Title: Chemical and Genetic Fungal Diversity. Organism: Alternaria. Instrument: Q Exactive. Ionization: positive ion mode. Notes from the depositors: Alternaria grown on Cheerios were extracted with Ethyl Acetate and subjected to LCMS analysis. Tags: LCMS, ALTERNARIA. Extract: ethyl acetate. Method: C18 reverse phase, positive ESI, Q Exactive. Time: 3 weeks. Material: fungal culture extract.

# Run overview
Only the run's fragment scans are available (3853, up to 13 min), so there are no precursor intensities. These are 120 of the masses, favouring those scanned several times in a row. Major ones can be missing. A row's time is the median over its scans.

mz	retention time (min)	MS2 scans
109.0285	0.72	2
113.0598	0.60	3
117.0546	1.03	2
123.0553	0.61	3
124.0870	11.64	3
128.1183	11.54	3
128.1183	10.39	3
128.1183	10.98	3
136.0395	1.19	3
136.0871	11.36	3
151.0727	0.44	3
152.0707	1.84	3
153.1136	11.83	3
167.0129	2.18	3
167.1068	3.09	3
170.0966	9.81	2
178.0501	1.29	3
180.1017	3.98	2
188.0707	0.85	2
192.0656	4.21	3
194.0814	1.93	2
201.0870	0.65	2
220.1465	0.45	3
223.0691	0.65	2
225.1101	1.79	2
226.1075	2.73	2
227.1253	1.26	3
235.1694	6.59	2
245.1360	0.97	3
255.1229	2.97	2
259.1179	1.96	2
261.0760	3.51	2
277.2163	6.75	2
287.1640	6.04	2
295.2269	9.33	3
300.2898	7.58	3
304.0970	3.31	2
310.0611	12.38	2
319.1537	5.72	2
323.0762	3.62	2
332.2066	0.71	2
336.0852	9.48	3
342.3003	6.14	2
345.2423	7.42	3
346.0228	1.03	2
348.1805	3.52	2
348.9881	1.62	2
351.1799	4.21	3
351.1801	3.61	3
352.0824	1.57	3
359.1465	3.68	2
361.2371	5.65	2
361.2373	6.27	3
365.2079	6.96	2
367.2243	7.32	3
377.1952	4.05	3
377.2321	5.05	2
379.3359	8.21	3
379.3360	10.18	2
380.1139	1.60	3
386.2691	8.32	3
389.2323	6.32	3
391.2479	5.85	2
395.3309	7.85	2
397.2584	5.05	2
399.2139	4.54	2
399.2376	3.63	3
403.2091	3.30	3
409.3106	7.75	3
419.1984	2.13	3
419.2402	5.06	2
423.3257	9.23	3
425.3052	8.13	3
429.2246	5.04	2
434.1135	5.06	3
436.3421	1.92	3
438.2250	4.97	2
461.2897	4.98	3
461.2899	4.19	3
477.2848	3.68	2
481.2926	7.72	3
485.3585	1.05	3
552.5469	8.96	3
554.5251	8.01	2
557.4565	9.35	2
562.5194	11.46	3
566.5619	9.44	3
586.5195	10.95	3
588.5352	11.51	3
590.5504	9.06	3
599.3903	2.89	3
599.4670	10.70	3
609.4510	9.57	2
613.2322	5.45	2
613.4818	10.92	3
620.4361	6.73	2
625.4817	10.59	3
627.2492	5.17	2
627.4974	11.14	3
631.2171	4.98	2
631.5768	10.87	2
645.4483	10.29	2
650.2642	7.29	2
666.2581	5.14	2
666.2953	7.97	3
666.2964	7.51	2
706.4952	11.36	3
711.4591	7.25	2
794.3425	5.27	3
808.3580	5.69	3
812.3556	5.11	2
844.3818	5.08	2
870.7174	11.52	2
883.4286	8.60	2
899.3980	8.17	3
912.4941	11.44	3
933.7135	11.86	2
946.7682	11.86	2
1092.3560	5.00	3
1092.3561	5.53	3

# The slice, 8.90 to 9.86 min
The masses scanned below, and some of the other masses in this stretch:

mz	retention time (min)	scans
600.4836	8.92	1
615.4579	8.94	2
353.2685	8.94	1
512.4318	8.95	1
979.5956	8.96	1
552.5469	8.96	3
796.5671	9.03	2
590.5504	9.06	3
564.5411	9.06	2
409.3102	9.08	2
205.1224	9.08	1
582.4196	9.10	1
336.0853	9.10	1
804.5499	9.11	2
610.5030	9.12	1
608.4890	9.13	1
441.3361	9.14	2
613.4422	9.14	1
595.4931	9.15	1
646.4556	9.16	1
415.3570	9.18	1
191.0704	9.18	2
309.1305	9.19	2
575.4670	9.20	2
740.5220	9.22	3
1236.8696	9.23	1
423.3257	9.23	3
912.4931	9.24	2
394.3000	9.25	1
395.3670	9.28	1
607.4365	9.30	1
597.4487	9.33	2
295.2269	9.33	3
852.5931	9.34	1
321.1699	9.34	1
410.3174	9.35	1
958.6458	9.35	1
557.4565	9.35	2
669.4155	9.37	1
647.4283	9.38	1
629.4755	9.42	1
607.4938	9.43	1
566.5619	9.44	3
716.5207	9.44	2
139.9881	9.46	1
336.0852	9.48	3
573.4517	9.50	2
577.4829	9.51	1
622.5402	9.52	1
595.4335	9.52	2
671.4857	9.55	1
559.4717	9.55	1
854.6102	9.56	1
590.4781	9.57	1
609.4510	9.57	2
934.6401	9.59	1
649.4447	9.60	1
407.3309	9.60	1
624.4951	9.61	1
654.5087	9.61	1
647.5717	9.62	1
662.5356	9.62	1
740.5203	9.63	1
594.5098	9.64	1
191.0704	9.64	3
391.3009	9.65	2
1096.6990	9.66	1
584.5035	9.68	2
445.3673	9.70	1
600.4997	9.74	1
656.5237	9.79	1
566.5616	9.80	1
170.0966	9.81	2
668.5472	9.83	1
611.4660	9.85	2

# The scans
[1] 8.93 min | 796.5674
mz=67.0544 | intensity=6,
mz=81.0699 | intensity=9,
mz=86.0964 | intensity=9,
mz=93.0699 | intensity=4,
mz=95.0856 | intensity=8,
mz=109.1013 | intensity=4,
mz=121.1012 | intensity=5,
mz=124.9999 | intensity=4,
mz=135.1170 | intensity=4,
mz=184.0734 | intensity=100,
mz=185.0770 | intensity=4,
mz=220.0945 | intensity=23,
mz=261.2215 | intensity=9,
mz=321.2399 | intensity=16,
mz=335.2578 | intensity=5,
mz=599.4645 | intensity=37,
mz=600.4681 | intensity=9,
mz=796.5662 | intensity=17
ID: By mass alone: 95.0856 C7H11+, 86.0964 C5H12N+, 81.0699 C6H9+, 67.0544 C5H7+.

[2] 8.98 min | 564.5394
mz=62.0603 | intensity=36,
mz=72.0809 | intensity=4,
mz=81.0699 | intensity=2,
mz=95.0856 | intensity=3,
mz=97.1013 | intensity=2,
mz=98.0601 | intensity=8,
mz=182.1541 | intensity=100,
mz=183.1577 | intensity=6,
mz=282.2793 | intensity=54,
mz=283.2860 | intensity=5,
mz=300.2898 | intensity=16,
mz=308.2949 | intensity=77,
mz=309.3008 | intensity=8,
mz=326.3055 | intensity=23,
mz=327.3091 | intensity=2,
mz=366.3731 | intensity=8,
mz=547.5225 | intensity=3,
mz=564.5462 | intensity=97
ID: By mass alone: 98.0601 C5H8NO+, 62.0603 C2H8NO+.

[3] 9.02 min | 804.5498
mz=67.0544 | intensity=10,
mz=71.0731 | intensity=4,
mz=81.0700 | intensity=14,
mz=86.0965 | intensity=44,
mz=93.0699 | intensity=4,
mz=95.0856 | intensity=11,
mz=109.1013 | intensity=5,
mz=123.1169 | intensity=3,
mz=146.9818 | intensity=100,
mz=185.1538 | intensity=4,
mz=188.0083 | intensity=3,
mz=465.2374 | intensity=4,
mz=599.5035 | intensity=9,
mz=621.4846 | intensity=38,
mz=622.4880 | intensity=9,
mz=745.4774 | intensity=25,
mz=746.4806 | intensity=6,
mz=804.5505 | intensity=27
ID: A weak lead: PC 36:4, C44H80NO8P, [M+Na]+. Estimated probability 0.60.
Peaks:
- 804.5505 precursor
- 745.4774 C41H71NaO8P+ (loss of C3H9N)
- 599.5035 C39H67O4+
- 185.1538 C11H21O2+
- 146.9818 C2H5NaO4P+
- 109.1013 C8H13+
- 95.0856 C7H11+
- 86.0965 C5H12N+
- 81.0700 C6H9+
- 67.0544 C5H7+

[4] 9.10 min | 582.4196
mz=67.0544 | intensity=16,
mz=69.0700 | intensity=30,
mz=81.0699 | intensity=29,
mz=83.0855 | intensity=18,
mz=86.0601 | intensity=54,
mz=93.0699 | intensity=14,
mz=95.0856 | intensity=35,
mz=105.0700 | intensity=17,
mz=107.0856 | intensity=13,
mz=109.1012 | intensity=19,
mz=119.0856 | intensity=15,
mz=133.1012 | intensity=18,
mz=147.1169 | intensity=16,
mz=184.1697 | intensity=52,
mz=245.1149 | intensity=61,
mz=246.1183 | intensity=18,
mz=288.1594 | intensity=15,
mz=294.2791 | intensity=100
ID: By mass alone: 147.1169 C11H15+, 133.1012 C10H13+, 119.0856 C9H11+, 109.1012 C8H13+, 107.0856 C8H11+, 105.0700 C8H9+, 95.0856 C7H11+, 93.0699 C7H9+, 86.0601 C4H8NO+, 83.0855 C6H11+, 81.0699 C6H9+, 69.0700 C5H9+, 67.0544 C5H7+.

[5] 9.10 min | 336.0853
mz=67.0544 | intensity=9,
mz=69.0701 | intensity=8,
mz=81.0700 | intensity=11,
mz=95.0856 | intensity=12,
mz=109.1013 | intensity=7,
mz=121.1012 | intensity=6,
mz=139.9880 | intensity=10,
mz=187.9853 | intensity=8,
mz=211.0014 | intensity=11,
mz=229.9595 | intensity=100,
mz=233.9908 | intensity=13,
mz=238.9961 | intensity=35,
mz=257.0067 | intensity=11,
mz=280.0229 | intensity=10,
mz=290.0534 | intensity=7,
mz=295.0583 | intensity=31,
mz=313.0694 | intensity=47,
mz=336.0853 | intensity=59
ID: Precursor loses C4H8 to 280.0229. By mass alone: 109.1013 C8H13+, 95.0856 C7H11+, 81.0700 C6H9+, 69.0701 C5H9+, 67.0544 C5H7+.

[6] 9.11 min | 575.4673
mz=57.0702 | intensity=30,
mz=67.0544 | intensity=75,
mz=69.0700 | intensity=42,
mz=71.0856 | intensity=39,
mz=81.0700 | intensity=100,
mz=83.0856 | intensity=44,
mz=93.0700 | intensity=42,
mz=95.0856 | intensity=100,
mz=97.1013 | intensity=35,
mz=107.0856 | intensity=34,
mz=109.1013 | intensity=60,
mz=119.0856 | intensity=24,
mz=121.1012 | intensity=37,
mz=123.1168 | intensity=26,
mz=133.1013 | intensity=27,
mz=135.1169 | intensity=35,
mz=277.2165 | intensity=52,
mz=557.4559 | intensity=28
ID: Best ion formula, uncertain: C36H63O5+.
Peaks:
- 557.4559 C36H61O4+ (loss of H2O)
- 277.2165 C18H29O2+
- 135.1169 C10H15+
- 133.1013 C10H13+
- 123.1168 C9H15+
- 119.0856 C9H11+
- 109.1013 C8H13+
- 107.0856 C8H11+
- 97.1013 C7H13+
- 95.0856 C7H11+
- 93.0700 C7H9+
- 83.0856 C6H11+
- 81.0700 C6H9+
- 71.0856 C5H11+
- 69.0700 C5H9+
- 67.0544 C5H7+
- 57.0702 C4H9+

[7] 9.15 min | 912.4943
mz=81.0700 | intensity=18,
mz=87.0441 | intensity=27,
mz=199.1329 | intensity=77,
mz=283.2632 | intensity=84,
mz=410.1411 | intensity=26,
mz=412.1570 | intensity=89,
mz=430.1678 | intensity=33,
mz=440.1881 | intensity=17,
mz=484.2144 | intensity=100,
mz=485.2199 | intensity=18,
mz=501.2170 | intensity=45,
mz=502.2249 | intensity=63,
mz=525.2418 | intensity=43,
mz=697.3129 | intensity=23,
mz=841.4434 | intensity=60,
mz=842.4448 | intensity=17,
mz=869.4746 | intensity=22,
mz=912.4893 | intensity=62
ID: By mass alone: 87.0441 C4H7O2+, 81.0700 C6H9+.

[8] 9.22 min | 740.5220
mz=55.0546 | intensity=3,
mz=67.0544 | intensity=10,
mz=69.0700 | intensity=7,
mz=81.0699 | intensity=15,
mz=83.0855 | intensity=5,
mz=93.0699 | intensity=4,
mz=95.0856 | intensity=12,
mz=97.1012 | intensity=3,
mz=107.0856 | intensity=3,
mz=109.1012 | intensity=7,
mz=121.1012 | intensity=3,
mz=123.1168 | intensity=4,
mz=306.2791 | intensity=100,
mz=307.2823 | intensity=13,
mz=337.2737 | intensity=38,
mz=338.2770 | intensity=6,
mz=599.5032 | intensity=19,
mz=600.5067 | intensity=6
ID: C41H75NO8P+; most likely C41H74NO8P as [M+H]+. No structure assigned. Estimated probability 0.99. Class: Glycerophospholipids.
Peaks:
- 599.5032 C39H67O4+
- 337.2737 C21H37O3+
- 306.2791 C20H36NO+
- 109.1012 C8H13+
- 95.0856 C7H11+
- 93.0699 C7H9+
- 83.0855 C6H11+
- 81.0699 C6H9+
- 69.0700 C5H9+
- 67.0544 C5H7+

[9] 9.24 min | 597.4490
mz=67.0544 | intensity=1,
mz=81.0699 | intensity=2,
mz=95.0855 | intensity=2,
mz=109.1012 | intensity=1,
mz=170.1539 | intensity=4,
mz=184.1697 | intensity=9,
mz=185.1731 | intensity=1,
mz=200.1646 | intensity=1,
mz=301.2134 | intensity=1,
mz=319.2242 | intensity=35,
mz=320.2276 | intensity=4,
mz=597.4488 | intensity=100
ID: Best ion formula, uncertain: C36H62NaO5+. Estimated probability 0.64.
Peaks:
- 597.4488 precursor
- 319.2242 C18H32NaO3+
- 95.0855 C7H11+
- 81.0699 C6H9+
Structure candidates for C36H62O5 [M+Na]+, most likely first:
- CCC=CCC=CCC(O)CCCCCCCCC(=O)OC(CC=CCC=CCC)CCCCCCCCC(=O)O: 0.10
- CCC=CCCC(O)CC=CCCCCCCCC(=O)OC(CC=CCCCCCCCC(=O)O)CCC=CCC: 0.05
- other: 0.85

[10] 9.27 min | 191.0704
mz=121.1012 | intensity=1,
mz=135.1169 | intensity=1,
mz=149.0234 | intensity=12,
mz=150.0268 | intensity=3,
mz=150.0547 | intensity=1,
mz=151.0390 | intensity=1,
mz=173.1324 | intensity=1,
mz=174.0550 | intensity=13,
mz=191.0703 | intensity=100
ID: Reads as calcium adduct ion (CaC5H15N2O3+). A better scan would help confirm this. Estimated probability 0.73.

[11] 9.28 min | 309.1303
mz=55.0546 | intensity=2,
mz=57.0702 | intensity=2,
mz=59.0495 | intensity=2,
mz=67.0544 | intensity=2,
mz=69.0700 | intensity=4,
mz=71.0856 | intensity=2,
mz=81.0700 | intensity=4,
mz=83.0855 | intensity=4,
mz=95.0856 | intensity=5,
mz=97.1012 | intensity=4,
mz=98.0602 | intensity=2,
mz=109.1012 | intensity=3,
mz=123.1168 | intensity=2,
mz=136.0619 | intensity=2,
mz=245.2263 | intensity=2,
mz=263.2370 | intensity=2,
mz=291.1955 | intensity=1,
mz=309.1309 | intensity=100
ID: C14H22NaO6+; most likely C14H22O6 as [M+Na]+. No structure assigned. Estimated probability 0.74.
Peaks:
- 309.1309 precursor
- 123.1168 C9H15+
- 109.1012 C8H13+
- 97.1012 C7H13+
- 95.0856 C7H11+
- 83.0855 C6H11+
- 81.0700 C6H9+
- 71.0856 C5H11+
- 69.0700 C5H9+
- 67.0544 C5H7+
- 59.0495 C3H7O+
- 57.0702 C4H9+
- 55.0546 C4H7+

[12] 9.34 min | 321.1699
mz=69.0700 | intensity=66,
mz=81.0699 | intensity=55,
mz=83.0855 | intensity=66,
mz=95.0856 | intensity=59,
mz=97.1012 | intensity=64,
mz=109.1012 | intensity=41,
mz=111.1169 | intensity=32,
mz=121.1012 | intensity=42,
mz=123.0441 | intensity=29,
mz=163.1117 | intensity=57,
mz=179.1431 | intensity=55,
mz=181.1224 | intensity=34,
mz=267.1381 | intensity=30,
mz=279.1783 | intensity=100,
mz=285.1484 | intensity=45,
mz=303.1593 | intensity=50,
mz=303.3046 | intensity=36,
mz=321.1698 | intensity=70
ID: Best ion formula, uncertain: C18H25O5+. Estimated probability 0.63.
Peaks:
- 321.1698 precursor
- 303.1593 C18H23O4+ (loss of H2O)
- 285.1484 C18H21O3+ (loss of 2 H2O)
- 267.1381 C18H19O2+ (loss of 3 H2O)
- 181.1224 C11H17O2+
- 179.1431 C12H19O+
- 163.1117 C11H15O+
- 123.0441 C7H7O2+
- 111.1169 C8H15+
- 109.1012 C8H13+
- 97.1012 C7H13+
- 95.0856 C7H11+
- 83.0855 C6H11+
- 81.0699 C6H9+
- 69.0700 C5H9+

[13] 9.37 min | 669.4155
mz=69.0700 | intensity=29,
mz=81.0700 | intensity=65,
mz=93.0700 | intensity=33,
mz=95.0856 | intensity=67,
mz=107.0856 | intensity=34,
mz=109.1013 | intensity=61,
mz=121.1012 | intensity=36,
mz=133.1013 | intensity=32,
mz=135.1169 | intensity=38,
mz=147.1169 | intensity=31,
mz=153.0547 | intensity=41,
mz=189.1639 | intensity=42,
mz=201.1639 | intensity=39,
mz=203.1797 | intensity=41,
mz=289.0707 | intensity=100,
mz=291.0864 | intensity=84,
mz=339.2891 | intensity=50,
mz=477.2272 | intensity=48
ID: By mass alone: 153.0547 C8H9O3+, 147.1169 C11H15+, 135.1169 C10H15+, 133.1013 C10H13+, 109.1013 C8H13+, 107.0856 C8H11+, 95.0856 C7H11+, 93.0700 C7H9+, 81.0700 C6H9+, 69.0700 C5H9+.

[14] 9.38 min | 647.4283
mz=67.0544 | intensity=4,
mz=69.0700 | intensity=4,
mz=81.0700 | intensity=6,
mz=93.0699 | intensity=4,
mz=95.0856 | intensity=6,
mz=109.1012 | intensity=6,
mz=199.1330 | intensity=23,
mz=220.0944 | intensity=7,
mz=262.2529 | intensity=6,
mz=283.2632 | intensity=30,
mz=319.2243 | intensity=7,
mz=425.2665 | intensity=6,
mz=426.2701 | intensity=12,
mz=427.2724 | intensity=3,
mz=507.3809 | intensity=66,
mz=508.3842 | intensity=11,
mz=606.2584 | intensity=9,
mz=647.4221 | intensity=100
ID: By mass alone: 109.1012 C8H13+, 95.0856 C7H11+, 93.0699 C7H9+, 81.0700 C6H9+, 69.0700 C5H9+, 67.0544 C5H7+.

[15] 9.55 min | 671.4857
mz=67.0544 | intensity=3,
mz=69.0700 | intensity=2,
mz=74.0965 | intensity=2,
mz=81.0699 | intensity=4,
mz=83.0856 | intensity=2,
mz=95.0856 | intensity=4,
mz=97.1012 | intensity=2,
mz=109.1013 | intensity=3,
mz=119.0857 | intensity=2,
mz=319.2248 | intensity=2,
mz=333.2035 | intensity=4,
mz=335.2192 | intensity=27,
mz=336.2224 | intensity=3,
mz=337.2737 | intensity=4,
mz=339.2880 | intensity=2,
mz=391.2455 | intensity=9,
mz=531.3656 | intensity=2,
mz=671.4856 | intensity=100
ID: Best ion formula, uncertain: C39H68NaO7+.
Peaks:
- 671.4856 precursor
- 531.3656 C30H52NaO6+
- 391.2455 C21H36NaO5+
- 339.2880 C19H40NaO3+
- 337.2737 C21H37O3+
- 335.2192 C18H32NaO4+
- 333.2035 C18H30NaO4+
- 319.2248 C18H32NaO3+
- 119.0857 C9H11+
- 109.1013 C8H13+
- 97.1012 C7H13+
- 95.0856 C7H11+
- 83.0856 C6H11+
- 81.0699 C6H9+
- 69.0700 C5H9+
- 67.0544 C5H7+

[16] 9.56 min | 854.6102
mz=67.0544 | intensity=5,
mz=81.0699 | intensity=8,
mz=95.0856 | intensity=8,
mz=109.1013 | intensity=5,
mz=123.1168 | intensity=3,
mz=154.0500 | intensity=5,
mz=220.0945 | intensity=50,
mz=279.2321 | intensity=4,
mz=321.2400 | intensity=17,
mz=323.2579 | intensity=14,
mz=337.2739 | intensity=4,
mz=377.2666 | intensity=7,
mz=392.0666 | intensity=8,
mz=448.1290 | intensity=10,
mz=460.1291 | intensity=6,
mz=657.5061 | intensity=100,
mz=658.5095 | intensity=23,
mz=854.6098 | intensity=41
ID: By mass alone: 109.1013 C8H13+, 95.0856 C7H11+, 81.0699 C6H9+.

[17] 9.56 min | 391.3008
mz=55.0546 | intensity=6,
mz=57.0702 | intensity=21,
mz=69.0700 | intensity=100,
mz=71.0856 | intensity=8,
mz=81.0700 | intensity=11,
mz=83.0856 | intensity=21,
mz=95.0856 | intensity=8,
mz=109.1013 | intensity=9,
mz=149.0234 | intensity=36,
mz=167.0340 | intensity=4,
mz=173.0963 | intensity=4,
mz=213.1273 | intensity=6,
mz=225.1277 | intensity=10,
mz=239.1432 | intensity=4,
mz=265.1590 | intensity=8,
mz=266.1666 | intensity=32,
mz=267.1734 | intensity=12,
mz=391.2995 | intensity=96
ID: Best ion formula, uncertain: C28H39O+. Another ion of the same compound would help confirm this. Estimated probability 0.57.
Peaks:
- 391.2995 precursor
- 266.1666 C19H22O+•
- 265.1590 C19H21O+
- 239.1432 C17H19O+
- 225.1277 C16H17O+
- 213.1273 C15H17O+
- 173.0963 C12H13O+
- 109.1013 C8H13+
- 95.0856 C7H11+
- 83.0856 C6H11+
- 81.0700 C6H9+
- 71.0856 C5H11+
- 69.0700 C5H9+
- 57.0702 C4H9+
- 55.0546 C4H7+

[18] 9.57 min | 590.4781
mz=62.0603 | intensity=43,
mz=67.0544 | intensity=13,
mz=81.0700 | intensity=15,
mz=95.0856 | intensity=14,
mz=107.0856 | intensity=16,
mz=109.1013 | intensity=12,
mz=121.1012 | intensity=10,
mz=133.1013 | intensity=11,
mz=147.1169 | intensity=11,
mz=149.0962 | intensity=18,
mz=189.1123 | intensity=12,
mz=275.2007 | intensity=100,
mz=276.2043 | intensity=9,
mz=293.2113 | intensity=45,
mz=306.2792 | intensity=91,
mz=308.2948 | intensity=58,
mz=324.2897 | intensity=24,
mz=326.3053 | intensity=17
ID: Best ion formula, uncertain: C36H64NO5+. A better scan would help confirm this. Estimated probability 0.90.
Peaks:
- 326.3053 C20H40NO2+
- 324.2897 C20H38NO2+
- 308.2948 C20H38NO+
- 306.2792 C20H36NO+
- 293.2113 C18H29O3+
- 275.2007 C18H27O2+
- 189.1123 C9H17O4+
- 149.0962 C10H13O+
- 147.1169 C11H15+
- 133.1013 C10H13+
- 109.1013 C8H13+
- 107.0856 C8H11+
- 95.0856 C7H11+
- 81.0700 C6H9+
- 67.0544 C5H7+

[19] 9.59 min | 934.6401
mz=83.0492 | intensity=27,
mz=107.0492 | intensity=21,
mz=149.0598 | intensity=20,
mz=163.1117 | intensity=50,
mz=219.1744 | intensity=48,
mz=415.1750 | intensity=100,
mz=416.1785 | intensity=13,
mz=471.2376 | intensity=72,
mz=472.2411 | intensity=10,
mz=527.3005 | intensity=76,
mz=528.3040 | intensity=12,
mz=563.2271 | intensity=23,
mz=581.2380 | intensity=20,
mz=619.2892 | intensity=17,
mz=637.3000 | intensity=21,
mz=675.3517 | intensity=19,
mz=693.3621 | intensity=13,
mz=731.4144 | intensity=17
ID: Likely CC(C)(C)c1cc(CCC(=O)OCC(CO)(COC(=O)CCc2cc(C(C)(C)C)c(O)c(C(C)(C)C)c2)COC(=O)CCc2cc(C(C)(C)C)c(O)c(C(C)(C)C)c2)cc(C(C)(C)C)c1O (C56H84O10, [M+NH4]+). Estimated probability 0.75.
Peaks:
- 693.3621 C40H53O10+
- 637.3000 C36H45O10+
- 581.2380 C32H37O10+
- 527.3005 C31H43O7+
- 471.2376 C27H35O7+
- 415.1750 C23H27O7+
- 219.1744 C15H23O+ from *Cc1cc(C(C)(C)C)c(O)c(C(C)(C)C)c1
- 163.1117 C11H15O+
- 149.0598 C9H9O2+
- 107.0492 C7H7O+ hydroxybenzyl
- 83.0492 C5H7O+
Structure candidates for C56H84O10 [M+NH4]+, most likely first:
- CC(C)(C)c1cc(CCC(=O)OCC(CO)(COC(=O)CCc2cc(C(C)(C)C)c(O)c(C(C)(C)C)c2)COC(=O)CCc2cc(C(C)(C)C)c(O)c(C(C)(C)C)c2)cc(C(C)(C)C)c1O: 0.75
- other: 0.25

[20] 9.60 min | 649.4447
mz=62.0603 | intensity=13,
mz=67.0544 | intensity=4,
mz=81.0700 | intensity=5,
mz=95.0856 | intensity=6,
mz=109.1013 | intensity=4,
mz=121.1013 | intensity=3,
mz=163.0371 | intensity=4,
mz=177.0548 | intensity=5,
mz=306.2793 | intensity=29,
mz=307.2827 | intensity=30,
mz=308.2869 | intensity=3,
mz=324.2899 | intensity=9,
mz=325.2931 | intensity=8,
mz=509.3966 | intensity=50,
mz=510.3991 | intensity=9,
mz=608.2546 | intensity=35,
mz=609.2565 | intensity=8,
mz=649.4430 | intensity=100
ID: Best ion formula, uncertain: C39H62NaO6+. Another ion of the same compound would help confirm this.

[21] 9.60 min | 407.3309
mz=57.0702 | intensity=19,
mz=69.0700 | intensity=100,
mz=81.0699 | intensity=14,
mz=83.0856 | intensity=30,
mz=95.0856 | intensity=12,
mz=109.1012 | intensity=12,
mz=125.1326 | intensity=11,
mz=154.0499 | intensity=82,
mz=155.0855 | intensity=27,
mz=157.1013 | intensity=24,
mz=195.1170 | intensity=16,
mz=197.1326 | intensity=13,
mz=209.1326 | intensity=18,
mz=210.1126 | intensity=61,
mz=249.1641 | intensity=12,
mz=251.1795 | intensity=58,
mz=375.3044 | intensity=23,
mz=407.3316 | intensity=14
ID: Best ion formula, uncertain: C29H43O+. Estimated probability 0.59.
Peaks:
- 407.3316 precursor
- 375.3044 C28H39+ (loss of CH4O)
- 251.1795 C19H23+
- 249.1641 C19H21+
- 209.1326 C16H17+
- 197.1326 C15H17+
- 195.1170 C15H15+
- 157.1013 C12H13+
- 155.0855 C12H11+
- 125.1326 C9H17+
- 109.1012 C8H13+
- 95.0856 C7H11+
- 83.0856 C6H11+
- 81.0699 C6H9+
- 69.0700 C5H9+
- 57.0702 C4H9+
Structure candidates for C29H46O3 [M+H-2H2O]+, most likely first:
- COC1C=C2C(=CCC3(C)C2CCC3C(C)C=CC(C)C(C)C)C2(C)CCC(O)CC12O: 0.17
- other: 0.83

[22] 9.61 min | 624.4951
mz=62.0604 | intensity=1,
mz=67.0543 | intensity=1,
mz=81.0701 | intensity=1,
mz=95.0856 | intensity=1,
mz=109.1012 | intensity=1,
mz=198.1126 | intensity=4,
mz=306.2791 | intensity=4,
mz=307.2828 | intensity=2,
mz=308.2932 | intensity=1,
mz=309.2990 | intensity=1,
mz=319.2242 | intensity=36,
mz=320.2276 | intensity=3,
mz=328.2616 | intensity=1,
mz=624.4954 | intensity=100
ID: Best ion formula, uncertain: C38H67NNaO4+. Another ion of the same compound would help confirm this. Estimated probability 0.76.
Peaks:
- 624.4954 precursor
- 328.2616 C20H35NNaO+
- 319.2242 C18H32NaO3+
- 306.2791 C20H36NO+
- 198.1126 C10H16NO3+

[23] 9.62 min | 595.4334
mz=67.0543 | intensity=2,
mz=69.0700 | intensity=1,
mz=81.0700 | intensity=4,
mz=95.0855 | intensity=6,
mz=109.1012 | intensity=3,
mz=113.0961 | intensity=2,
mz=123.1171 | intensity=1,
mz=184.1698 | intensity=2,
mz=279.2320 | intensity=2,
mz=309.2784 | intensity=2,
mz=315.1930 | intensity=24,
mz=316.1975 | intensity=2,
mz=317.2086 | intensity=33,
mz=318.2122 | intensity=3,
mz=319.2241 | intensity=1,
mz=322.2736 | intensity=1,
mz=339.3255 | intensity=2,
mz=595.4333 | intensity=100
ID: Best ion formula, uncertain: C36H60NaO5+. Estimated probability 0.64.
Peaks:
- 595.4333 precursor
- 339.3255 C22H43O2+
- 319.2241 C18H32NaO3+
- 317.2086 C18H30NaO3+
- 315.1930 C18H28NaO3+
- 309.2784 C20H37O2+
- 279.2320 C18H31O2+
- 123.1171 C9H15+
- 113.0961 C7H13O+
- 109.1012 C8H13+
- 95.0855 C7H11+
- 81.0700 C6H9+
- 67.0543 C5H7+

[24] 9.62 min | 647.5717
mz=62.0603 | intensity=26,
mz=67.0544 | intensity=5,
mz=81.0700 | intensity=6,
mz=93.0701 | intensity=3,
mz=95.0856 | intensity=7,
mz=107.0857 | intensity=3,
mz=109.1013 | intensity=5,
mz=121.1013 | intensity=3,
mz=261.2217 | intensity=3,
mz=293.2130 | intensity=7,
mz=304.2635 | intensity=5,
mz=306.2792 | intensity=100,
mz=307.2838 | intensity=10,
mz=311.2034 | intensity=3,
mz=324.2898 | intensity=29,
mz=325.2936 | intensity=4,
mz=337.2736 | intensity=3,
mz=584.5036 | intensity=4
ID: Candidate ion formulas, none certain: C40H75N2O4+ 0.56. If C40H75N2O4+: assigned product ions: 584.5036 C38H66NO3+, 324.2898 C20H38NO2+, 306.2792 C20H36NO+, 304.2635 C20H34NO+, 109.1013 C8H13+, 95.0856 C7H11+, 81.0700 C6H9+, 67.0544 C5H7+, 62.0603 C2H8NO+.

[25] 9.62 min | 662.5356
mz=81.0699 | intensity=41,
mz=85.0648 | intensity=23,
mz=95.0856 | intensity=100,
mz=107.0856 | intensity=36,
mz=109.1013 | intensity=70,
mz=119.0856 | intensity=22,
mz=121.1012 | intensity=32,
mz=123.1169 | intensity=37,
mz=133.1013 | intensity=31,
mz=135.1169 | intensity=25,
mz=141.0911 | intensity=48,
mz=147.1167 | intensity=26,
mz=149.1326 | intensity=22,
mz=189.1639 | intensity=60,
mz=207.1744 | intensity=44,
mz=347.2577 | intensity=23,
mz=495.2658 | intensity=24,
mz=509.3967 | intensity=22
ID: Best ion formula, uncertain: C40H72NO6+. Estimated probability 0.81.
Peaks:
- 347.2577 C22H35O3+
- 207.1744 C14H23O+
- 189.1639 C14H21+
- 149.1326 C11H17+
- 147.1167 C11H15+
- 141.0911 C8H13O2+
- 135.1169 C10H15+
- 133.1013 C10H13+
- 123.1169 C9H15+
- 119.0856 C9H11+
- 109.1013 C8H13+
- 107.0856 C8H11+
- 95.0856 C7H11+
- 85.0648 C5H9O+
- 81.0699 C6H9+

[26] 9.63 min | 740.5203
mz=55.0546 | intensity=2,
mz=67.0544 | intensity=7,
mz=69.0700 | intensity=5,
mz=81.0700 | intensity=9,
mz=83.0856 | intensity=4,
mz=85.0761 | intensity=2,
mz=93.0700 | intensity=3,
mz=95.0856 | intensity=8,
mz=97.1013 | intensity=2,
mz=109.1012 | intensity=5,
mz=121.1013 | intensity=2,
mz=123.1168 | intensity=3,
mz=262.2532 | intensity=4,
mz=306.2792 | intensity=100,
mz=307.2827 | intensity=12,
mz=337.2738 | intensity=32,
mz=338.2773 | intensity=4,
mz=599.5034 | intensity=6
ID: [M+H]+ of C41H74NO8P; a weak lead is LNAPE 18:2/N-18:2, CCCCCC=CCC=CCCCCCCCC(=O)NCCOP(=O)(O)OCC(O)COC(=O)CCCCCCCC=CCC=CCCCCC or something close to it. Estimated probability 0.61. Class: Glycerophospholipids.
Peaks:
- 599.5034 C39H67O4+
- 337.2738 C21H37O3+
- 306.2792 C20H36NO+
- 262.2532 C18H32N+
- 109.1012 C8H13+
- 95.0856 C7H11+
- 81.0700 C6H9+
- 69.0700 C5H9+
- 67.0544 C5H7+

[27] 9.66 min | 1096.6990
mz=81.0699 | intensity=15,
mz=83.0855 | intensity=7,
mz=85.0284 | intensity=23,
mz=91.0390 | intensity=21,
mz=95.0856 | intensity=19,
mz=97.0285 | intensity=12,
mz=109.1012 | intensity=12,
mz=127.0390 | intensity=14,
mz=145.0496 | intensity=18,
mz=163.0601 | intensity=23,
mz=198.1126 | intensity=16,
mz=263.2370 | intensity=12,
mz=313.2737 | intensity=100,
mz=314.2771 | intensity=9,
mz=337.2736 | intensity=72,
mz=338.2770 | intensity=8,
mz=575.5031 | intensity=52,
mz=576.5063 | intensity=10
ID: By mass alone: 163.0601 C6H11O5+, 145.0496 C6H9O4+, 127.0390 C6H7O3+, 109.1012 C8H13+, 97.0285 C5H5O2+, 95.0856 C7H11+, 91.0390 C3H7O3+, 85.0284 C4H5O2+, 83.0855 C6H11+, 81.0699 C6H9+. Commonly read as 163.0601 (hexose oxonium), though other structures fit.

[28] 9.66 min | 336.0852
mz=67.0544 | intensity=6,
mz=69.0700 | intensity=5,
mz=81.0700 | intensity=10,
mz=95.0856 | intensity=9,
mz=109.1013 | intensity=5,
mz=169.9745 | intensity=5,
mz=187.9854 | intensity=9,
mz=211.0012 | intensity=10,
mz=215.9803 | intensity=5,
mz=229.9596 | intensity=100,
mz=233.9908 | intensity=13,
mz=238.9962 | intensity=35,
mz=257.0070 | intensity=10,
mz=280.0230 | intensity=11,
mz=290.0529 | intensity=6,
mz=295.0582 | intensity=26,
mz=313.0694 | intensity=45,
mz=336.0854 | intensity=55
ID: Precursor loses C4H8 to 280.0230. By mass alone: 95.0856 C7H11+, 81.0700 C6H9+, 69.0700 C5H9+, 67.0544 C5H7+.

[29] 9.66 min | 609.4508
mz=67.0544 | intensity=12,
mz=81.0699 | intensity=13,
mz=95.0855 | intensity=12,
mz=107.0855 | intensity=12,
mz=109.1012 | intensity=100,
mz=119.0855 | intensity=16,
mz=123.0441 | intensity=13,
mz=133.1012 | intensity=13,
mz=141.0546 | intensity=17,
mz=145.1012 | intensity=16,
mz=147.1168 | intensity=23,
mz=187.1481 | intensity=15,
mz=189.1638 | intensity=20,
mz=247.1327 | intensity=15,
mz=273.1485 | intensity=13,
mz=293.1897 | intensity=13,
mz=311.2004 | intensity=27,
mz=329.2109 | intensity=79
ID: C39H61O5+; most likely C39H60O5 as [M+H]+. No structure assigned. A better scan would help confirm this. Estimated probability 0.75.
Peaks:
- 329.2109 C21H29O3+
- 311.2004 C21H27O2+
- 293.1897 C21H25O+
- 273.1485 C17H21O3+
- 247.1327 C15H19O3+
- 189.1638 C14H21+
- 187.1481 C14H19+
- 147.1168 C11H15+
- 145.1012 C11H13+
- 141.0546 C7H9O3+
- 133.1012 C10H13+
- 123.0441 C7H7O2+
- 119.0855 C9H11+
- 109.1012 C8H13+
- 107.0855 C8H11+
- 95.0855 C7H11+
- 81.0699 C6H9+
- 67.0544 C5H7+

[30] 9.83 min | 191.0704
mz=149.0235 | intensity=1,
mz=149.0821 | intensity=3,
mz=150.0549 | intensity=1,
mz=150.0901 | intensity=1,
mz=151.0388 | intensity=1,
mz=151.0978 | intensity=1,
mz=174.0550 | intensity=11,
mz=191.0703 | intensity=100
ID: The ion is C11H11O3+. A better scan would help confirm this.

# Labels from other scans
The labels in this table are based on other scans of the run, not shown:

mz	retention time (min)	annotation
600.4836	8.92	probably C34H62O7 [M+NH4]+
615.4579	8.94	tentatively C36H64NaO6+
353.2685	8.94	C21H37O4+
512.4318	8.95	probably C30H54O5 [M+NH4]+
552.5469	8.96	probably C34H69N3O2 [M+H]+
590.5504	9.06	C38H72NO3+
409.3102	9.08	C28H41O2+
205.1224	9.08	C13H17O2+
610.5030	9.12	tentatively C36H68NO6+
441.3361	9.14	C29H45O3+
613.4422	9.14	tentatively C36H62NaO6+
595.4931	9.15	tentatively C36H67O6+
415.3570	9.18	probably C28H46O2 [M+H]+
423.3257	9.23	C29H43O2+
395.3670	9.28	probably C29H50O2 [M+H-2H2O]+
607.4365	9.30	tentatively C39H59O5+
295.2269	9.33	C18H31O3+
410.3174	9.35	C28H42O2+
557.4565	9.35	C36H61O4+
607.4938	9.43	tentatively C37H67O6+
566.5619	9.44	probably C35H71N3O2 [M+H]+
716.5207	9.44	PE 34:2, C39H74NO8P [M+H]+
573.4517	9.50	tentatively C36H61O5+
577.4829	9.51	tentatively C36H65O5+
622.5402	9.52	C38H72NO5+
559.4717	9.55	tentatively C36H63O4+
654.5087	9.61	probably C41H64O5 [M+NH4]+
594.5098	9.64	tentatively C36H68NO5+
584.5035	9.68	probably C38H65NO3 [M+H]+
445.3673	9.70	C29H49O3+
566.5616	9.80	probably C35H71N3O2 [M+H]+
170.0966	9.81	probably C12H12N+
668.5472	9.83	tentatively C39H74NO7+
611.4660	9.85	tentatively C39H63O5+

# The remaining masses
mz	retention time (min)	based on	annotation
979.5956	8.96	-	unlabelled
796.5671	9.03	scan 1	unlabelled
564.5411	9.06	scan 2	unlabelled
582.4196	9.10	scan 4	unlabelled
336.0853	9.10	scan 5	unlabelled
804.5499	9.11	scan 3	tentatively PC 36:4, C44H80NO8P [M+Na]+
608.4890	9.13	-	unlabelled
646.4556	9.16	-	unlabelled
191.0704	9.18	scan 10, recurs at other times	probably a calcium adduct ion (perhaps background, or a peak's tail)
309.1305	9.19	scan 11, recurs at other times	probably C14H22O6 [M+Na]+ (perhaps background, or a peak's tail)
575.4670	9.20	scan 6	tentatively C36H63O5+
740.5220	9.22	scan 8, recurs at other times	probably C41H74NO8P [M+H]+ (perhaps background, or a peak's tail)
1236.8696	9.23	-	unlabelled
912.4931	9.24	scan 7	unlabelled
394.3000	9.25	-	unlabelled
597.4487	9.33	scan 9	tentatively C36H62NaO5+
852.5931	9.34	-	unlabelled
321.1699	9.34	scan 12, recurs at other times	tentatively C18H25O5+ (perhaps background, or a peak's tail)
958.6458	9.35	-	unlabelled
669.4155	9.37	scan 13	unlabelled
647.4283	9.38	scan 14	unlabelled
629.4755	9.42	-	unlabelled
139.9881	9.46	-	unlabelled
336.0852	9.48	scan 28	unlabelled
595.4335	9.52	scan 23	tentatively C36H60NaO5+
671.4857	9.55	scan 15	tentatively C39H68NaO7+
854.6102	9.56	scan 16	unlabelled
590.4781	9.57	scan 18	tentatively C36H64NO5+
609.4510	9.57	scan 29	probably C39H60O5 [M+H]+
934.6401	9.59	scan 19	likely CC(C)(C)c1cc(CCC(=O)OCC(CO)(COC(=O)CCc2cc(C(C)(C)C)c(O)c(C(C)(C)C)c2)COC(=O)CCc2cc(C(C)(C)C)c(O)c(C(C)(C)C)c2)cc(C(C)(C)C)c1O, C56H84O10 [M+NH4]+, usually a lab contaminant
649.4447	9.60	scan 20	tentatively C39H62NaO6+
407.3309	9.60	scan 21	tentatively C29H43O+
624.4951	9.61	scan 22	tentatively C38H67NNaO4+
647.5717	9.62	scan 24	unlabelled
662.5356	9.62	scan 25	tentatively C40H72NO6+
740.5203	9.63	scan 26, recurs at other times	tentatively LNAPE 18:2/N-18:2 or an isomer, C41H74NO8P [M+H]+ (perhaps background, or a peak's tail)
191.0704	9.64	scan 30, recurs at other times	probably C11H11O3+ (perhaps background, or a peak's tail)
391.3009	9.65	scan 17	tentatively C28H39O+
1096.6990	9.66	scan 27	unlabelled
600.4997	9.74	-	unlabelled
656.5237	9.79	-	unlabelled